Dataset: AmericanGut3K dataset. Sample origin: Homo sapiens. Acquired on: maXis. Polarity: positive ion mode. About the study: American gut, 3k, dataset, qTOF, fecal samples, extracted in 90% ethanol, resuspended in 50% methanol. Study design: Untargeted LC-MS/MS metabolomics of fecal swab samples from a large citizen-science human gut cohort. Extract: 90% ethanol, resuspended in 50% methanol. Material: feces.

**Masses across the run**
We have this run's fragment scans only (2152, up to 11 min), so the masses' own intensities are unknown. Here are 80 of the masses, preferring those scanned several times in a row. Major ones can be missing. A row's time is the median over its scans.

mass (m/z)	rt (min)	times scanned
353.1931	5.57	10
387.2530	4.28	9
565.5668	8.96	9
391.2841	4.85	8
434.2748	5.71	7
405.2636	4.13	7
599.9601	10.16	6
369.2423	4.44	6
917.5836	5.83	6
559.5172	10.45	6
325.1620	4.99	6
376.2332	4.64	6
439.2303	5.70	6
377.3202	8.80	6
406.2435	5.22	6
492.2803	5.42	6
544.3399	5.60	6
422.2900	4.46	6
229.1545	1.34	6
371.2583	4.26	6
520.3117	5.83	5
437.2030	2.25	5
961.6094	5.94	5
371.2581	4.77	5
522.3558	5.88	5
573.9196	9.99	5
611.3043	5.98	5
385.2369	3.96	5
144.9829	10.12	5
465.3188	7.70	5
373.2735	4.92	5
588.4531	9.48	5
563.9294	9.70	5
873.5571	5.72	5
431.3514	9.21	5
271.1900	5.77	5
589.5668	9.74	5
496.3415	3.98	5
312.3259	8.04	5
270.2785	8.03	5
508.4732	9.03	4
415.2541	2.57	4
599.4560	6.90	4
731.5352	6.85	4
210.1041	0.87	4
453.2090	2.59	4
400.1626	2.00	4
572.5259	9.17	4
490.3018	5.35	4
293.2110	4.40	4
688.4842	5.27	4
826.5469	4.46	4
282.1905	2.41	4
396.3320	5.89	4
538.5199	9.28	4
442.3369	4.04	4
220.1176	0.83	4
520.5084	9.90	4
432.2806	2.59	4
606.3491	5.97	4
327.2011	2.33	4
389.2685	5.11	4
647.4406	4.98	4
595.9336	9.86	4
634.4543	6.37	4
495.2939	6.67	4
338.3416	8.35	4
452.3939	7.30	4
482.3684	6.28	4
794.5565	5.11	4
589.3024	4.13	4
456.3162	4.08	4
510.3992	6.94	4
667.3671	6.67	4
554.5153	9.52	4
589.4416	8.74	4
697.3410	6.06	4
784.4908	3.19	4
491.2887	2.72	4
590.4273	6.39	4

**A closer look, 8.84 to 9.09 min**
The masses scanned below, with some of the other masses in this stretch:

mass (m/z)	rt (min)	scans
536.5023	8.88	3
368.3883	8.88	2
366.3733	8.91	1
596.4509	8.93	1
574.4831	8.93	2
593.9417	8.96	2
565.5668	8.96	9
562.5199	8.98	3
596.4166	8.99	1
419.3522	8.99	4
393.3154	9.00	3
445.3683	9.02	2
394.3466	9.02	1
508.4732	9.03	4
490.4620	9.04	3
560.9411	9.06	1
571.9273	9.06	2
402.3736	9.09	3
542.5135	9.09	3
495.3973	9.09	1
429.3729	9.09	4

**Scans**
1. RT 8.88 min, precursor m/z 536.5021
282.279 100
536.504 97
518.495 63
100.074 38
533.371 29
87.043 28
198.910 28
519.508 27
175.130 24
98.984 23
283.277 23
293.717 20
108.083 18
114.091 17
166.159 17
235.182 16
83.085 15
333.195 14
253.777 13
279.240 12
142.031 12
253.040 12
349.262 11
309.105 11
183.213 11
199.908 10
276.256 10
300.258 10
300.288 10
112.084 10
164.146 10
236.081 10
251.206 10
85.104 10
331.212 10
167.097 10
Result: Best ion formula, uncertain: C34H66NO3+.

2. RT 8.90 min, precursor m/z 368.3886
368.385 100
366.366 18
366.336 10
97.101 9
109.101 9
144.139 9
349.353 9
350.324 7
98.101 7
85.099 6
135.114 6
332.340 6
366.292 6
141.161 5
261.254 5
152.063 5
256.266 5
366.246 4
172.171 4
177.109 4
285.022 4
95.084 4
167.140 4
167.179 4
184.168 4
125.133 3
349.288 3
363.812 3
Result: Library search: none. No formula scored well. Fragments with one fitting formula: 167.179 C12H23+, 125.133 C9H17+, 109.101 C8H13+, 97.101 C7H13+.

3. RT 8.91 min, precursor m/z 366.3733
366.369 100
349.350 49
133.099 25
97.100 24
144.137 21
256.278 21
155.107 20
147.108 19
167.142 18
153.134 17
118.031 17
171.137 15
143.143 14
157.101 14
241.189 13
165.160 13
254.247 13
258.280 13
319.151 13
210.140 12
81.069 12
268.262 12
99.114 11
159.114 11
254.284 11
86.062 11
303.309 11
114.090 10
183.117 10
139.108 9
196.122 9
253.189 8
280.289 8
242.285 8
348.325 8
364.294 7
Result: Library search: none. No formula scored well. Fragments with one fitting formula: 157.101 C12H13+, 97.100 C7H13+, 81.069 C6H9+.

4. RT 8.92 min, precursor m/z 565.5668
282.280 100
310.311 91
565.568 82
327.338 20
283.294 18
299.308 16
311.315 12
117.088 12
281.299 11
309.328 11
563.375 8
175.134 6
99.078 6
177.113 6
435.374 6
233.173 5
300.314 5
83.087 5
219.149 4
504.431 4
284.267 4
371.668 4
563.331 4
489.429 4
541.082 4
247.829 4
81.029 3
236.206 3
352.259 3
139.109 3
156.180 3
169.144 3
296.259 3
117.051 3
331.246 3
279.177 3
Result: Likely N-[2-(hexadecanoylamino)ethyl]octadecanamide, CCCCCCCCCCCCCCCCCC(=O)NCCNC(=O)CCCCCCCCCCCCCCC or a close isomer (C36H72N2O2, [M+H]+). Class: Fatty Acyls. This scan alone may not settle the call.
Annotated peaks:
  282.280 C18H36NO+
  310.311 C20H40NO+
  327.338 C20H43N2O+
  565.568 C36H73N2O2+ precursor

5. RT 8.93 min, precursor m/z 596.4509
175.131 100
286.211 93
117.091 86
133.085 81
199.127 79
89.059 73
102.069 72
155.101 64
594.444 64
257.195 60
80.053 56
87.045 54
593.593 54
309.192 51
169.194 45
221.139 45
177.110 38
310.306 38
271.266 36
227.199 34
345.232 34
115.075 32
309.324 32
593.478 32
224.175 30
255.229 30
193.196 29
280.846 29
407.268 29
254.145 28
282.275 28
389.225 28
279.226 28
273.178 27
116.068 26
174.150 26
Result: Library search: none. No formula scored well. Fragments with one fitting formula: 117.091 C6H13O2+, 89.059 C4H9O2+, 87.045 C4H7O2+. Often a marker: 89.059 (polyethylene glycol unit); isomers are possible.

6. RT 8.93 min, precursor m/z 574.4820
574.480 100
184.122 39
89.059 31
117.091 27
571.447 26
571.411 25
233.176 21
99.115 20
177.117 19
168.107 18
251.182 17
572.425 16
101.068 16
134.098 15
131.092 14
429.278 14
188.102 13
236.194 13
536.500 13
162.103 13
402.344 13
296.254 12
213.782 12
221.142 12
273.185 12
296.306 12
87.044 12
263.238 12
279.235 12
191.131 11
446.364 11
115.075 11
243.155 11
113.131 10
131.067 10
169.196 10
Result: Best ion formula, uncertain: C36H64NO4+. Another ion of the same compound would help confirm this.

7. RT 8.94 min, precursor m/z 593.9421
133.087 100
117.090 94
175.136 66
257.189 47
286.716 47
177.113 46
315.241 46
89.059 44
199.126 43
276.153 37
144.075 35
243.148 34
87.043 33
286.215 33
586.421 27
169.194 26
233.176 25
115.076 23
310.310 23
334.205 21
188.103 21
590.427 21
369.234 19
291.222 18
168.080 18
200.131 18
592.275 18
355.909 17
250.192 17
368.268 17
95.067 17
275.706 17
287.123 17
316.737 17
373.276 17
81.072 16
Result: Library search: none. No formula scored well. Fragments with one fitting formula: 169.194 C12H25+, 133.087 C6H13O3+, 89.059 C4H9O2+, 87.043 C4H7O2+. Often a marker: 133.087 (polyethylene glycol unit), 89.059 (polyethylene glycol unit); isomers are possible.

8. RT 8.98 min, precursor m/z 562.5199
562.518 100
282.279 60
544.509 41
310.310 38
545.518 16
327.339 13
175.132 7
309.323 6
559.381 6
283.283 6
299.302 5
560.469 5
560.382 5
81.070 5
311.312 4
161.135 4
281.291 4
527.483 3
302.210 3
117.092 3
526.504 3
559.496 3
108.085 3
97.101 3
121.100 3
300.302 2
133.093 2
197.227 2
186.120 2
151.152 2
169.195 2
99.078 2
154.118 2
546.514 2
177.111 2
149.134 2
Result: C36H68NO3+; most likely C36H67NO3 as [M+H]+. No structure assigned.
Annotated peaks:
  81.070 C6H9+
  97.101 C7H13+
  121.100 C9H13+
  175.132 C9H19O3+
  282.279 C18H36NO+
  310.310 C20H40NO+
  527.483 C36H63O2+ (H2O + NH3 lost)
  544.509 C36H66NO2+ (H2O lost)
  545.518 C36H67NO2+•
  562.518 C36H68NO3+ precursor

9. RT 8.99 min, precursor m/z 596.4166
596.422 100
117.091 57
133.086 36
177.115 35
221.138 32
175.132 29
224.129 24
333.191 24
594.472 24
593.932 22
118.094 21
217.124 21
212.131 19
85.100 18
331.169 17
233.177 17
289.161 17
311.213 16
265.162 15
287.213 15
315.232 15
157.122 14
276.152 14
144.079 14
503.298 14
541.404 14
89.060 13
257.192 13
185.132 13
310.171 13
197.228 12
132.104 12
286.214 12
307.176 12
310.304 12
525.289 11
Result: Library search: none. No formula scored well. Fragments with one fitting formula: 157.122 C9H17O2+, 117.091 C6H13O2+, 89.060 C4H9O2+, 85.100 C6H13+. Often a marker: 89.060 (polyethylene glycol unit); isomers are possible.

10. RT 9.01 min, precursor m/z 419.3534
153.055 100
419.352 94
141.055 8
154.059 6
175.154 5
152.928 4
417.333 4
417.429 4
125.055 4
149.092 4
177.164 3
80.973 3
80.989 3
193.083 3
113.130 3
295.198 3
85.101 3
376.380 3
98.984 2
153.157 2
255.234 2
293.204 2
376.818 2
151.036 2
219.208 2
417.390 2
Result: C27H47O3+; most likely C27H46O3 as [M+H]+. No structure assigned. This scan alone may not settle the call.
Annotated peaks:
  141.055 C7H9O3+
  153.055 C8H9O3+
  419.352 C27H47O3+ precursor

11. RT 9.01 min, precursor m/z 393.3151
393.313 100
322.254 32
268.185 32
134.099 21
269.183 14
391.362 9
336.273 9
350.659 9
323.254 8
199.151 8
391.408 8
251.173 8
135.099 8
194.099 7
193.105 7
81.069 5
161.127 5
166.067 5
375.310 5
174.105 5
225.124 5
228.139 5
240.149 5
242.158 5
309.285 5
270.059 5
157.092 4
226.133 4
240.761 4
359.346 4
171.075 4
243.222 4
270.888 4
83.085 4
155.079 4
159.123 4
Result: Best ion formula, uncertain: C28H41O+. This scan alone may not settle the call.

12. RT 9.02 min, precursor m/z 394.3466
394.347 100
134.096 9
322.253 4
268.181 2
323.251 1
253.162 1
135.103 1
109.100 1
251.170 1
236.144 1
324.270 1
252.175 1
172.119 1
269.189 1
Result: [M+H]+ of C28H43N, probably DODPA, CC(C)(C)CC(C)(C)c1ccc(Nc2ccc(C(C)(C)CC(C)(C)C)cc2)cc1. This scan alone may not settle the call.
Chance of each structure for C28H43N [M+H]+:
  DODPA, CC(C)(C)CC(C)(C)c1ccc(Nc2ccc(C(C)(C)CC(C)(C)C)cc2)cc1: 76%
  CCC(C)CC(C)(C)c1ccc(Nc2ccc(C(C)(C)CC(C)(C)C)cc2)cc1: 4%
  not listed: 20%
Annotated peaks:
  109.100 C8H13+
  134.096 C9H12N+
  252.175 C18H22N+ (C10H22 lost)
  322.253 C23H32N+ (piece *C(C)(C)c1ccc(Nc2ccc(C(C)(C)CC(C)(C)C)cc2)cc1)
  324.270 C23H34N+ (piece *C(C)(C)c1ccc(Nc2ccc(C(C)(C)CC(C)(C)C)cc2)cc1)
  394.347 C28H44N+ precursor

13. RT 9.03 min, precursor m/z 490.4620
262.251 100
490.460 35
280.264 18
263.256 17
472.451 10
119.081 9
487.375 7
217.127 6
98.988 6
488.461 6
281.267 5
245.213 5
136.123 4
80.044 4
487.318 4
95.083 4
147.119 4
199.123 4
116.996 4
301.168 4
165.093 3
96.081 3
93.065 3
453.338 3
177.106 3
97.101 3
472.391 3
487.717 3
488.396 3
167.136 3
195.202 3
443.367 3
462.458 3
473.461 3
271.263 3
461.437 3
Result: The ion is C32H60NO2+. Class: Fatty Acyls.
Annotated peaks:
  262.251 C18H32N+
  280.264 C18H34NO+
  472.451 C32H58NO+ (H2O lost)
  490.460 C32H60NO2+ precursor

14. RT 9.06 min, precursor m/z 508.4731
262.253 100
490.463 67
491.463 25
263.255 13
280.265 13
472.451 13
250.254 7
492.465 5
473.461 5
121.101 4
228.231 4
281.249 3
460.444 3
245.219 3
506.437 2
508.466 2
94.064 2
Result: Tentatively the lipid Cer 32:2;O2 (C32H61NO3, [M+H]+).
Annotated peaks:
  262.253 C18H32N+
  472.451 C32H58NO+ (2 H2O lost)
  490.463 C32H60NO2+ (H2O lost)
  508.466 C32H62NO3+ precursor

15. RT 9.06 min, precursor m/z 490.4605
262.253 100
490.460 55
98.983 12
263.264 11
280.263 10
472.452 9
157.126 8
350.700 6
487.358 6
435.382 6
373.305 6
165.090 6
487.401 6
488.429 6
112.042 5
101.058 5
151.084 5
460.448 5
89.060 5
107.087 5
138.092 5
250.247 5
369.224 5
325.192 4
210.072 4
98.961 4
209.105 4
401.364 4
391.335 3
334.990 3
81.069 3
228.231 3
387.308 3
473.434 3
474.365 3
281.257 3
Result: Elutes with scan 14, and the two masses fit one molecule, C32H61NO3, as [M+H]+ there and [M+H-H2O]+ here. That would make the ion C32H60NO2+.
Annotated peaks:
  165.090 C10H13O2+
  262.253 C18H32N+
  280.263 C18H34NO+
  460.448 C31H58NO+ (CH2O lost)
  472.452 C32H58NO+ (H2O lost)
  490.460 C32H60NO2+ precursor

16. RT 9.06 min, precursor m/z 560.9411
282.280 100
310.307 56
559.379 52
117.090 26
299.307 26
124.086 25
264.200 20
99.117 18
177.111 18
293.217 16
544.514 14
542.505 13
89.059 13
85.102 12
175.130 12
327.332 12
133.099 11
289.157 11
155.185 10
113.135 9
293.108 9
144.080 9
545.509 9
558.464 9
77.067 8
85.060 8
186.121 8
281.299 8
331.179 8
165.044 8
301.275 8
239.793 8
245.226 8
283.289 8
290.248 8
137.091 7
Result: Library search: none. No formula scored well. Fragments with one fitting formula: 144.080 C10H10N+, 99.117 C7H15+, 89.059 C4H9O2+, 85.102 C6H13+.

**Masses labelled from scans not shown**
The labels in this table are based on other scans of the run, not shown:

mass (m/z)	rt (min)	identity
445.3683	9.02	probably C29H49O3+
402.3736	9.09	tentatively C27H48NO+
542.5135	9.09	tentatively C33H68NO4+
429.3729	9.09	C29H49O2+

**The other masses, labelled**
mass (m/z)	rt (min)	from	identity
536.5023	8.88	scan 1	tentatively C34H66NO3+
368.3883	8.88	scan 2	unknown
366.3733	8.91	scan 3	unknown
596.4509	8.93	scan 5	unknown
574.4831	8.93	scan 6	tentatively C36H64NO4+
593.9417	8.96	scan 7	unknown
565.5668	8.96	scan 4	likely N-[2-(hexadecanoylamino)ethyl]octadecanamide or an isomer, C36H72N2O2 [M+H]+, usually a lab contaminant
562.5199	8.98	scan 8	probably C36H67NO3 [M+H]+
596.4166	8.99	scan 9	unknown
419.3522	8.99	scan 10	probably C27H46O3 [M+H]+
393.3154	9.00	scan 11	tentatively C28H41O+
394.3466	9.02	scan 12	likely DODPA, C28H43N [M+H]+, usually a lab contaminant
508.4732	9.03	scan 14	tentatively Cer 32:2;O2, C32H61NO3 [M+H]+
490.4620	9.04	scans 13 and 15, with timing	probably [M+H-H2O]+ of the molecule that gives 508.4732 (tentatively Cer 32:2;O2)
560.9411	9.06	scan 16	unknown
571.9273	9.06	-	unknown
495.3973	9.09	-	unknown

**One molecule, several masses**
- At 9.03 min, 2 masses probably come from one molecule, tentatively Cer 32:2;O2 (C32H61NO3): 508.4732 [M+H]+ and 490.4620 [M+H-H2O]+.